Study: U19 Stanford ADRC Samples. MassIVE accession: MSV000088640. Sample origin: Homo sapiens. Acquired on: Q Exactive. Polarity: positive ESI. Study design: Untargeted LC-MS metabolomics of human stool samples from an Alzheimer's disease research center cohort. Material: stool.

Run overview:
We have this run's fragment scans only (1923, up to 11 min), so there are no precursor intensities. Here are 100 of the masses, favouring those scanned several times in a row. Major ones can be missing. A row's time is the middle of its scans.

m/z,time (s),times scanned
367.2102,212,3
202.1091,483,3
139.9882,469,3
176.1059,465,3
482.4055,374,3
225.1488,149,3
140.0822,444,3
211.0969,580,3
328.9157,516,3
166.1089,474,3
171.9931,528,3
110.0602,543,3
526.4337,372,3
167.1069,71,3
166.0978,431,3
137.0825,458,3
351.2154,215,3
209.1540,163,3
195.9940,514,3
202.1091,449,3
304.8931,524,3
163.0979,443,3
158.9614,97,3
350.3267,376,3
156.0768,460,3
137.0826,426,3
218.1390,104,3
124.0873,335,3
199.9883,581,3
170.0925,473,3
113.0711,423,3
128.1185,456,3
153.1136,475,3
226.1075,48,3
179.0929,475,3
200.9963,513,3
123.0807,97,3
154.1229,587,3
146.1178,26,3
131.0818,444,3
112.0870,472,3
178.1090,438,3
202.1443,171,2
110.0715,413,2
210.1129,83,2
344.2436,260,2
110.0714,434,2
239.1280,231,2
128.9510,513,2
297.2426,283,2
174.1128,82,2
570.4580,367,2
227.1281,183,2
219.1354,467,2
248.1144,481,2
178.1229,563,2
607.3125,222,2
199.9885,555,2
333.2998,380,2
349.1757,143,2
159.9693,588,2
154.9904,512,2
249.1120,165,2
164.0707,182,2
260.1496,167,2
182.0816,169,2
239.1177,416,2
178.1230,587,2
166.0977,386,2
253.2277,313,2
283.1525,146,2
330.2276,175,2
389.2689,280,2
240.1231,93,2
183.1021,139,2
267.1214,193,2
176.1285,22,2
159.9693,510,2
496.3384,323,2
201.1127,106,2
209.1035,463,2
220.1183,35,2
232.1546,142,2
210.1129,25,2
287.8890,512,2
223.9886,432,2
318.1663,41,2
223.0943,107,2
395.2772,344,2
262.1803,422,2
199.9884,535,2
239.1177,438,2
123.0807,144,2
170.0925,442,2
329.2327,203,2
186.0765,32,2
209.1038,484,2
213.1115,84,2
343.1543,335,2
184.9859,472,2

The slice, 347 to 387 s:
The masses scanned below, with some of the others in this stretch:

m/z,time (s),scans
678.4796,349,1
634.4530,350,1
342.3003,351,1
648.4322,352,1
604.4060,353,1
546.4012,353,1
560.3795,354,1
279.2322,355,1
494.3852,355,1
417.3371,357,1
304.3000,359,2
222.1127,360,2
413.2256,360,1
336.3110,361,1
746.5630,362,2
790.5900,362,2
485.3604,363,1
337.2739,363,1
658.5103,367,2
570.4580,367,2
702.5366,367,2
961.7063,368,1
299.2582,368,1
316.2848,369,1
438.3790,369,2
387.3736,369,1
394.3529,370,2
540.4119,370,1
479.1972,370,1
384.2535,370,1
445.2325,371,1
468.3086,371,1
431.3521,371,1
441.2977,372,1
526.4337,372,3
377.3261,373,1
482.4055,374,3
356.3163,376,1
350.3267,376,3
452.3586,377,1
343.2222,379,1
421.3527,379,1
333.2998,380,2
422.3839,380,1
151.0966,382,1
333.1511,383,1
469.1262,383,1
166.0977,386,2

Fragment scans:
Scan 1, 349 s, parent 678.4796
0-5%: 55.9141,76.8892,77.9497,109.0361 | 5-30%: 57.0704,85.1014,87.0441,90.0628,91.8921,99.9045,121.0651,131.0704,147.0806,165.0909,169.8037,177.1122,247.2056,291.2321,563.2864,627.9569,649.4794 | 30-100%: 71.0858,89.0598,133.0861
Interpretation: Likely formula C35H64O11 ([M+NH4]+, ion C35H68NO11+). (p = 0.97). Class: Phenol ethers.
Candidates for C35H64O11 [M+NH4]+, with the chance of each:
- CCCCCCCCCc1ccc(OCCOCCOCCOCCOCCOCCOCCOCCOCCOCCO)cc1 29%
- CCCCCCC(C)(C)c1ccc(OCCOCCOCCOCCOCCOCCOCCOCCOCCOCCO)cc1 14%
- CC(C)C(C)CC(C)(C)c1ccc(OCCOCCOCCOCCOCCOCCOCCOCCOCCOCCO)cc1 6%
- CC(C)CCCCCCc1ccc(OCCOCCOCCOCCOCCOCCOCCOCCOCCOCCO)cc1 3%
- something else 48%
Fragment ions:
- 57.0704 C4H9+
- 71.0858 C5H11+
- 85.1014 C6H13+
- 87.0441 C4H7O2+
- 89.0598 C4H9O2+
- 121.0651 C8H9O+
- 131.0704 C6H11O3+
- 133.0861 C6H13O3+
- 147.0806 C10H11O+
- 165.0909 C10H13O2+
- 177.1122 C8H17O4+
- 247.2056 C17H27O+
- 291.2321 C19H31O2+

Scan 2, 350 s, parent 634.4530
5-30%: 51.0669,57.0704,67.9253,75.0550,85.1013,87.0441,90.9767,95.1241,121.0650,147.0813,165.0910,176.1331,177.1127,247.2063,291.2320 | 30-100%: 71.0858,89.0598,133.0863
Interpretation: Neutral formula C33H60O10 ([M+NH4]+); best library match Nonoxynol-9, SMILES CCCCCCCCCc1ccc(OCCOCCOCCOCCOCCOCCOCCOCCOCCO)cc1.
Fragment ions:
- 57.0704 C4H9+ (*CCCC)
- 71.0858 C5H11+ (*CCCCC)
- 85.1013 C6H13+ (*CCCCCC)
- 87.0441 C4H7O2+
- 89.0598 C4H9O2+ (*CCOCCO)
- 121.0650 C8H9O+
- 133.0863 C6H13O3+ (*CCOCCOCCO)
- 147.0813 C10H11O+
- 165.0910 C10H13O2+
- 177.1127 C8H17O4+ (*CCOCCOCCOCCO)
- 247.2063 C17H27O+ (*CCOc1ccc(CCCCCCCCC)cc1)
- 291.2320 C19H31O2+ (*CCOCCOc1ccc(CCCCCCCCC)cc1)

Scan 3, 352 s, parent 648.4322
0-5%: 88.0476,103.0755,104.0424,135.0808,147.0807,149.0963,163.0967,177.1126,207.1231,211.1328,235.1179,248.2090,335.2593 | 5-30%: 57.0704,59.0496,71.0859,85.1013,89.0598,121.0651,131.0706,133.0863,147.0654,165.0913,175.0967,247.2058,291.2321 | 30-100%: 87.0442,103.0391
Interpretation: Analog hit: Nonoxynol-9 | CCCCCCCCCc1ccc(OCCOCCOCCOCCOCCOCCOCCOCCOCCO)cc1 | [M+NH4]+ | delta +13.9793 | +O -H2. Formula C33H58O11, [M+NH4]+. Treat the relationship as a lead only.
Fragment ions:
- 57.0704 C4H9+
- 71.0859 C5H11+
- 85.1013 C6H13+
- 87.0442 C4H7O2+
- 89.0598 C4H9O2+
- 103.0391 C4H7O3+
- 121.0651 C8H9O+
- 131.0706 C6H11O3+
- 133.0863 C6H13O3+
- 135.0808 C9H11O+
- 147.0654 C6H11O4+
- 147.0807 C10H11O+
- 149.0963 C10H13O+
- 165.0913 C10H13O2+
- 175.0967 C8H15O4+
- 177.1126 C8H17O4+
- 211.1328 C12H19O3+
- 235.1179 C10H19O6+
- 247.2058 C17H27O+
- 291.2321 C19H31O2+
- 335.2593 C21H35O3+

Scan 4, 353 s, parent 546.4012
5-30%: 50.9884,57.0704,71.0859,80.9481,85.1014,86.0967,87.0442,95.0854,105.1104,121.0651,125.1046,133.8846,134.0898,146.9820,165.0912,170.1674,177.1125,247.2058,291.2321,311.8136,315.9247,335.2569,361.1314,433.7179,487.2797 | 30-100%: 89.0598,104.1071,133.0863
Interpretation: Tentative composition C29H56NO8+. (p = 0.76).
Fragment ions:
- 57.0704 C4H9+
- 71.0859 C5H11+
- 85.1014 C6H13+
- 87.0442 C4H7O2+
- 95.0854 C7H11+
- 121.0651 C8H9O+
- 165.0912 C10H13O2+
- 247.2058 C17H27O+
- 291.2321 C19H31O2+

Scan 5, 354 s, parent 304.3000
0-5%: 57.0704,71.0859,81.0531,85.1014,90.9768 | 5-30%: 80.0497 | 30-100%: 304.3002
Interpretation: Cetylpyridinium, CCCCCCCCCCCCCCCC[n+]1ccccc1 or a close isomer (C21H38N, [M]+). (p = 0.98). Class: Pyridines and derivatives.
Fragment ions:
- 57.0704 C4H9+
- 71.0859 C5H11+
- 80.0497 C5H6N+
- 304.3002 precursor

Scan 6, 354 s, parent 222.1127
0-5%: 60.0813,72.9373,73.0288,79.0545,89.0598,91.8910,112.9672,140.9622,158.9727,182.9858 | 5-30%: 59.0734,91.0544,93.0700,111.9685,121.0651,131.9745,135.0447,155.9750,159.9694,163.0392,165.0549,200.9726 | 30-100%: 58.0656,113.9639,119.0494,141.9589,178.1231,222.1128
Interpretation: Ion formula C12H16NO3+; adduct and structure open. (p = 1.00).
Fragment ions:
- 58.0656 C3H8N+ (C9H8O3 lost)
- 60.0813 C3H10N+ (C9H6O3 lost)
- 73.0288 C3H5O2+ (C9H11NO lost)
- 79.0545 C6H7+ (C6H9NO3 lost)
- 91.0544 C7H7+ (C5H9NO3 lost)
- 93.0700 C7H9+ (C5H7NO3 lost)
- 119.0494 C8H7O+ (C4H9NO2 lost)
- 121.0651 C8H9O+ (C4H7NO2 lost)
- 135.0447 C8H7O2+ (C4H9NO lost)
- 163.0392 C9H7O3+ (C3H9N lost)
- 165.0549 C9H9O3+ (C3H7N lost)
- 178.1231 C11H16NO+ (CO2 lost)
- 222.1128 precursor

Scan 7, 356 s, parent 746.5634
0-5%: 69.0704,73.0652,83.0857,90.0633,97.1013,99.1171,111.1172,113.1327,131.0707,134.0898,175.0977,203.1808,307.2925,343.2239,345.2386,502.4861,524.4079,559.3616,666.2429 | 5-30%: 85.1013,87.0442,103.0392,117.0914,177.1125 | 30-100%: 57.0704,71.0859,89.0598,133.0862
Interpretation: Likely formula C37H76O13 ([M+NH4]+, ion C37H80NO13+). (p = 0.97). Class: Organooxygen compounds.
Fragment ions:
- 57.0704 C4H9+
- 69.0704 C5H9+
- 71.0859 C5H11+
- 73.0652 C4H9O+
- 85.1013 C6H13+
- 87.0442 C4H7O2+
- 89.0598 C4H9O2+
- 103.0392 C4H7O3+
- 117.0914 C6H13O2+
- 133.0862 C6H13O3+
- 177.1125 C8H17O4+

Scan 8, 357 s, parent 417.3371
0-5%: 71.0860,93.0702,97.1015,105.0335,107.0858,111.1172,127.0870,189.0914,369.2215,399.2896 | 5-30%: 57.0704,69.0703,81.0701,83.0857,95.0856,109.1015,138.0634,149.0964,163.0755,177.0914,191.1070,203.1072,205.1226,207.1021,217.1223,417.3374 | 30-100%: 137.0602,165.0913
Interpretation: Ion formula C27H45O3+; adduct and structure open. (p = 0.99).
Fragment ions:
- 57.0704 C4H9+
- 69.0703 C5H9+
- 71.0860 C5H11+
- 81.0701 C6H9+
- 83.0857 C6H11+
- 95.0856 C7H11+
- 97.1015 C7H13+
- 105.0335 C7H5O+
- 109.1015 C8H13+
- 137.0602 C8H9O2+
- 149.0964 C10H13O+
- 163.0755 C10H11O2+
- 165.0913 C10H13O2+
- 177.0914 C11H13O2+
- 189.0914 C12H13O2+
- 191.1070 C12H15O2+
- 203.1072 C13H15O2+
- 205.1226 C13H17O2+
- 207.1021 C12H15O3+
- 217.1223 C14H17O2+
- 417.3374 precursor

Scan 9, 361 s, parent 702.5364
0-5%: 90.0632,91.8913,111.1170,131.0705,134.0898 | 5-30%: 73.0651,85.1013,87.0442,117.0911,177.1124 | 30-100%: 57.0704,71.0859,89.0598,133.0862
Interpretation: Likely formula C35H72O12 ([M+NH4]+, ion C35H76NO12+). (p = 0.96). Class: Organooxygen compounds.
Fragment ions:
- 57.0704 C4H9+
- 71.0859 C5H11+
- 73.0651 C4H9O+
- 85.1013 C6H13+
- 87.0442 C4H7O2+
- 89.0598 C4H9O2+
- 117.0911 C6H13O2+
- 133.0862 C6H13O3+
- 177.1124 C8H17O4+

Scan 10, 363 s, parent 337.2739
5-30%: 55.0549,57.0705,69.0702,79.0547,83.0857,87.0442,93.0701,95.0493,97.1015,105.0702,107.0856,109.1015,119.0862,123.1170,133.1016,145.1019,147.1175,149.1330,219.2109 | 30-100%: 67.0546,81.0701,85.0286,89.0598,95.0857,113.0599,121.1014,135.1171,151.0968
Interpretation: Ion formula C21H37O3+; adduct and structure open. (p = 0.99).
Candidates for C21H36O3 [M+H]+, with the chance of each:
- CCCCCC=CCC=CCCCCCC=CC(=O)CC(O)CO (in silico) 14%
- CCCCCCCCC=CC=C(C)C1CCCC(CC(=O)OC)O1 3%
- something else 83%
Fragment ions:
- 55.0549 C4H7+
- 57.0705 C4H9+
- 67.0546 C5H7+
- 69.0702 C5H9+
- 79.0547 C6H7+
- 81.0701 C6H9+
- 83.0857 C6H11+
- 85.0286 C4H5O2+
- 87.0442 C4H7O2+
- 93.0701 C7H9+
- 95.0493 C6H7O+
- 95.0857 C7H11+
- 97.1015 C7H13+
- 105.0702 C8H9+
- 107.0856 C8H11+
- 109.1015 C8H13+
- 113.0599 C6H9O2+
- 119.0862 C9H11+
- 121.1014 C9H13+
- 123.1170 C9H15+
- 133.1016 C10H13+
- 135.1171 C10H15+
- 145.1019 C11H13+
- 147.1175 C11H15+ (C10H22O3 lost)
- 149.1330 C11H17+ (C10H20O3 lost)
- 219.2109 C16H27+ (C5H10O3 lost)

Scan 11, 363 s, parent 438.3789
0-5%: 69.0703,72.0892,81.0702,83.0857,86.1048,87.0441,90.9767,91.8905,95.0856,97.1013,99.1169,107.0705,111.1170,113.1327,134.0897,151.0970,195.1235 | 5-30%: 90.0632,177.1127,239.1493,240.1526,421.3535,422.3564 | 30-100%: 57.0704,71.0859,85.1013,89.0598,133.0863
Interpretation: Likely formula C23H48O6 ([M+NH4]+, ion C23H52NO6+). (p = 0.98). Class: Organooxygen compounds.
Fragment ions:
- 57.0704 C4H9+
- 71.0859 C5H11+
- 85.1013 C6H13+
- 87.0441 C4H7O2+
- 151.0970 C6H15O4+
- 239.1493 C10H23O6+ (C13H29N lost)
- 421.3535 C23H49O6+ (NH3 lost)

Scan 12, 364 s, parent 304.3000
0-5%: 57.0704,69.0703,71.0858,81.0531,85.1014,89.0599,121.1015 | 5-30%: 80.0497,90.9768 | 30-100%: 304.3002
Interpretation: Cetylpyridinium, CCCCCCCCCCCCCCCC[n+]1ccccc1 or a close isomer (C21H38N, [M]+). (p = 0.93). Class: Pyridines and derivatives.
Fragment ions:
- 57.0704 C4H9+
- 71.0858 C5H11+
- 80.0497 C5H6N+
- 85.1014 C6H13+
- 304.3002 precursor

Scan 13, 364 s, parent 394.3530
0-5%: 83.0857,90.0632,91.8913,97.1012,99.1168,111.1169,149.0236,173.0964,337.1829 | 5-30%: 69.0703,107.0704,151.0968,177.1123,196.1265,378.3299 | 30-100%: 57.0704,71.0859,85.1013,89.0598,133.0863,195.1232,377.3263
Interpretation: Likely formula C21H44O5 ([M+NH4]+, ion C21H48NO5+). (p = 0.99). Class: Organooxygen compounds.
Fragment ions:
- 57.0704 C4H9+
- 69.0703 C5H9+
- 71.0859 C5H11+
- 85.1013 C6H13+
- 97.1012 C7H13+
- 107.0704 C4H11O3+
- 151.0968 C6H15O4+
- 195.1232 C8H19O5+ (C13H29N lost)
- 377.3263 C21H45O5+ (NH3 lost)

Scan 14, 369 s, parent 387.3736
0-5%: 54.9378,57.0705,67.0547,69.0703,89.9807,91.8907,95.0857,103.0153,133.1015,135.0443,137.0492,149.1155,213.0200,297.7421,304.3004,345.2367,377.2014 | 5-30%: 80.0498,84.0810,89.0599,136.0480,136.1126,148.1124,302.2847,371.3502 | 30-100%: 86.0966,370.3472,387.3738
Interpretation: Ion formula C26H47N2+; adduct and structure open. (p = 0.95).
Fragment ions:
- 67.0547 C5H7+
- 69.0703 C5H9+
- 80.0498 C5H6N+
- 84.0810 C5H10N+
- 86.0966 C5H12N+
- 95.0857 C7H11+
- 136.1126 C9H14N+
- 148.1124 C10H14N+
- 302.2847 C21H36N+ (C5H11N lost)
- 304.3004 C21H38N+ (C5H9N lost)
- 370.3472 C26H44N+ (NH3 lost)
- 387.3738 precursor

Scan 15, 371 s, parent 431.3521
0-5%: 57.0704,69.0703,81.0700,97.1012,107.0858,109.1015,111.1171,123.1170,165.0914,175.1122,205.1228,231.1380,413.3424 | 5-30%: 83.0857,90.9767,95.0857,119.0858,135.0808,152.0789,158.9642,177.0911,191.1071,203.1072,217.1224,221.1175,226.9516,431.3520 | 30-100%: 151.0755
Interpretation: Ion formula C28H47O3+; adduct and structure open. (p = 0.97). Class: Prenol lipids.
Fragment ions:
- 81.0700 C6H9+
- 83.0857 C6H11+
- 95.0857 C7H11+
- 119.0858 C9H11+
- 135.0808 C9H11O+
- 151.0755 C9H11O2+
- 177.0911 C11H13O2+
- 191.1071 C12H15O2+
- 203.1072 C13H15O2+
- 205.1228 C13H17O2+
- 217.1224 C14H17O2+
- 221.1175 C13H17O3+
- 231.1380 C15H19O2+
- 431.3520 precursor

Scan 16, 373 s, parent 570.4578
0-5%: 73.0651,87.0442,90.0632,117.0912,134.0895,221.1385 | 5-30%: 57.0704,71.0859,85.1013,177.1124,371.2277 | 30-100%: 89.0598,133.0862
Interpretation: Likely formula C29H60O9 ([M+NH4]+, ion C29H64NO9+). (p = 0.94). Class: Organooxygen compounds.
Candidates for C29H60O9 [M+NH4]+, with the chance of each:
- CCCCCCCCCCCC(C)OCCOCCOCCOCCOCCOCCOCCOCCO 26%
- CCCCCCCCCCCCCOCCOCCOCCOCCOCCOCCOCCOCCO 14%
- CCCCCCCCCCC(CC)OCCOCCOCCOCCOCCOCCOCCOCCO (in silico) 4%
- CCCCCCC(CCCCCC)OCCOCCOCCOCCOCCOCCOCCOCCO (in silico) 3%
- something else 53%
Fragment ions:
- 57.0704 C4H9+
- 71.0859 C5H11+
- 85.1013 C6H13+
- 87.0442 C4H7O2+
- 89.0598 C4H9O2+
- 133.0862 C6H13O3+
- 177.1124 C8H17O4+
- 371.2277 C16H35O9+ (C13H29N lost)

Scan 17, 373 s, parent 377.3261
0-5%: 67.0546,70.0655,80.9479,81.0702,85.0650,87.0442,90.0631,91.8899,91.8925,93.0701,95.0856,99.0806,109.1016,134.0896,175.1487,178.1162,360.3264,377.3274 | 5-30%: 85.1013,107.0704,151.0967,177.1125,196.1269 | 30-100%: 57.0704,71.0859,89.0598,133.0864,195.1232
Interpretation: Appears at about the same time as scan 13, and the two masses fit one molecule, C21H44O5, as [M+NH4]+ there and [M+H]+ here. [M+H]+ of C21H44O5; a weak lead is 2-[2-[2-(2-tridecoxyethoxy)ethoxy]ethoxy]ethanol, CCCCCCCCCCCCCOCCOCCOCCOCCO or something close to it. (p = 0.57). Class: Organooxygen compounds.
Fragment ions:
- 57.0704 C4H9+
- 71.0859 C5H11+
- 85.1013 C6H13+
- 107.0704 C4H11O3+
- 151.0967 C6H15O4+
- 195.1232 C8H19O5+ (C13H26 lost)
- 377.3274 precursor

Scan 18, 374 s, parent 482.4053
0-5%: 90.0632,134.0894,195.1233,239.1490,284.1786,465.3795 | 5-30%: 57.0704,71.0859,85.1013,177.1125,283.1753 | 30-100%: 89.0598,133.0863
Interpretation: Likely formula C25H52O7 ([M+NH4]+, ion C25H56NO7+). (p = 1.00). Class: Organooxygen compounds.
Fragment ions:
- 57.0704 C4H9+
- 71.0859 C5H11+
- 85.1013 C6H13+
- 195.1233 C8H19O5+
- 283.1753 C12H27O7+ (C13H29N lost)

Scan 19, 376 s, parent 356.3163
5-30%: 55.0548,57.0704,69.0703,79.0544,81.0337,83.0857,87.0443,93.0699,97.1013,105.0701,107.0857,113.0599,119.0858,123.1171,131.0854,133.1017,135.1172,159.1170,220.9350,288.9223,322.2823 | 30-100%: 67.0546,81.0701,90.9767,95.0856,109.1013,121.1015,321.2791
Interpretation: Likely formula C21H38O3 ([M+NH4]+, ion C21H42NO3+). (p = 0.94).
Candidates for C21H38O3 [M+NH4]+, with the chance of each:
- 1,2-dihydroxyhenicosa-12,15-dien-4-one, CCCCCC=CCC=CCCCCCCCC(=O)CC(O)CO 10%
- 18-oxononadec-11-en-7-yl acetate, CCCCCCC(CCCC=CCCCCCC(C)=O)OC(C)=O 4%
- something else 86%
Fragment ions:
- 55.0548 C4H7+
- 57.0704 C4H9+
- 67.0546 C5H7+
- 69.0703 C5H9+
- 79.0544 C6H7+
- 81.0337 C5H5O+
- 81.0701 C6H9+
- 83.0857 C6H11+
- 87.0443 C4H7O2+
- 93.0699 C7H9+
- 95.0856 C7H11+
- 97.1013 C7H13+
- 105.0701 C8H9+
- 107.0857 C8H11+
- 109.1013 C8H13+
- 113.0599 C6H9O2+
- 119.0858 C9H11+
- 121.1015 C9H13+
- 123.1171 C9H15+
- 131.0854 C10H11+
- 133.1017 C10H13+
- 135.1172 C10H15+
- 159.1170 C12H15+
- 321.2791 C21H37O2+ (H2O + NH3 lost)

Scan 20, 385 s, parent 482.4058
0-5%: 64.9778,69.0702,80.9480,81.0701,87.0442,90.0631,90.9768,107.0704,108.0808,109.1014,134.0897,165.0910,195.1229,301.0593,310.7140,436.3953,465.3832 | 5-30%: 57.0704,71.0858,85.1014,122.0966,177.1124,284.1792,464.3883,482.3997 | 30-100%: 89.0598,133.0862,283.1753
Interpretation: Likely formula C25H52O7 ([M+NH4]+, ion C25H56NO7+). (p = 0.96). Class: Organooxygen compounds.
Fragment ions:
- 57.0704 C4H9+
- 71.0858 C5H11+
- 85.1014 C6H13+
- 283.1753 C12H27O7+ (C13H29N lost)

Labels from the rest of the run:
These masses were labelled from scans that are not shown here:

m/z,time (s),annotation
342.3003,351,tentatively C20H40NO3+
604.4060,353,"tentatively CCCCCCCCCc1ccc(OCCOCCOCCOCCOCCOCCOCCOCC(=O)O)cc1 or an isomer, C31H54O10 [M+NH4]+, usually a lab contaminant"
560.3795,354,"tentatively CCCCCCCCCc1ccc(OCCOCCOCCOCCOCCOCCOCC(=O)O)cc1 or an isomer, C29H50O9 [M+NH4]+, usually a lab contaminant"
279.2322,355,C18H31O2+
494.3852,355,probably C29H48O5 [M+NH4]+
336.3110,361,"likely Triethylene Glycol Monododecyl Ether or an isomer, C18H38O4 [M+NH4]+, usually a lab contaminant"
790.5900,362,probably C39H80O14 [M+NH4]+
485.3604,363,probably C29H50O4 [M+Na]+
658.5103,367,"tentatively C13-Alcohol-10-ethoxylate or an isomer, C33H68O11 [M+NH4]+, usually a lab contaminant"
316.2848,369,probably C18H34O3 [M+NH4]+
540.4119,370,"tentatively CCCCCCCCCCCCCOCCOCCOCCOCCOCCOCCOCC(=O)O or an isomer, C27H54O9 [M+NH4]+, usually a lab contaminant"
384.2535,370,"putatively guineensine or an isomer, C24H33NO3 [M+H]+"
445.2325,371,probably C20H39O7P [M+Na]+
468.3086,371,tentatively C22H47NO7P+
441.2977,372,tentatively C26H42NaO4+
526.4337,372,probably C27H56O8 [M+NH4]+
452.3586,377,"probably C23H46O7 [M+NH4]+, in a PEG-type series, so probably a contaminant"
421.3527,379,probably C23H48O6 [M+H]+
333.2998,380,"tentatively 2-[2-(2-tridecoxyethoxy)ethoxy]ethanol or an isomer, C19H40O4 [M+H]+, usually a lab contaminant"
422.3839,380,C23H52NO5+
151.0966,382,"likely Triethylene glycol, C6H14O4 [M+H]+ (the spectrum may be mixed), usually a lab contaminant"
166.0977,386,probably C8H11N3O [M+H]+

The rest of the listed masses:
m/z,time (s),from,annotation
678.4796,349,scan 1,probably C35H64O11 [M+NH4]+
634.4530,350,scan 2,"putatively Nonoxynol-9, C33H60O10 [M+NH4]+, usually a lab contaminant"
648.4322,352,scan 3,probably C33H58O11 [M+NH4]+
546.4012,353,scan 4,tentatively C29H56NO8+
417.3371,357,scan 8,C27H45O3+
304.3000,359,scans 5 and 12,"Cetylpyridinium or an isomer, C21H38N [M]+, usually a lab contaminant"
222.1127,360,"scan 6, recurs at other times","C12H16NO3+ (perhaps background, or a peak's tail)"
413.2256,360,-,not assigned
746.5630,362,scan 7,probably C37H76O13 [M+NH4]+
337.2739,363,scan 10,C21H37O3+
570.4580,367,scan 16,probably C29H60O9 [M+NH4]+
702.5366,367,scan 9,probably C35H72O12 [M+NH4]+
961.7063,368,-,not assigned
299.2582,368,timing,probably [M+H]+ of the molecule that gives 316.2848 (C18H34O3)
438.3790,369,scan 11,probably C23H48O6 [M+NH4]+
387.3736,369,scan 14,C26H47N2+
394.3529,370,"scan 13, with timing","probably [M+NH4]+ of the molecule that gives 377.3261 (C21H44O5), usually a lab contaminant"
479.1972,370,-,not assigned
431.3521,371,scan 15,C28H47O3+
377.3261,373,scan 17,"tentatively 2-[2-[2-(2-tridecoxyethoxy)ethoxy]ethoxy]ethanol or an isomer, C21H44O5 [M+H]+, usually a lab contaminant"
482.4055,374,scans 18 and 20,probably C25H52O7 [M+NH4]+
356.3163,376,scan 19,probably C21H38O3 [M+NH4]+
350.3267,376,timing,"probably [M+NH4]+ of the molecule that gives 333.2998 (tentatively 2-[2-(2-tridecoxyethoxy)ethoxy]ethanol or an isomer), usually a lab contaminant"
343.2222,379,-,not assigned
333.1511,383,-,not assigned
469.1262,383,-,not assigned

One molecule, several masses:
- At 369 s, 2 masses probably come from one molecule, C18H34O3: 316.2848 [M+NH4]+ and 299.2582 [M+H]+.
- At 373 s, 2 masses probably come from one molecule, tentatively 2-[2-[2-(2-tridecoxyethoxy)ethoxy]ethoxy]ethanol or an isomer (C21H44O5), usually a lab contaminant: 377.3261 [M+H]+ and 394.3529 [M+NH4]+.
- At 380 s, 2 masses probably come from one molecule, tentatively 2-[2-(2-tridecoxyethoxy)ethoxy]ethanol or an isomer (C19H40O4), usually a lab contaminant: 333.2998 [M+H]+ and 350.3267 [M+NH4]+.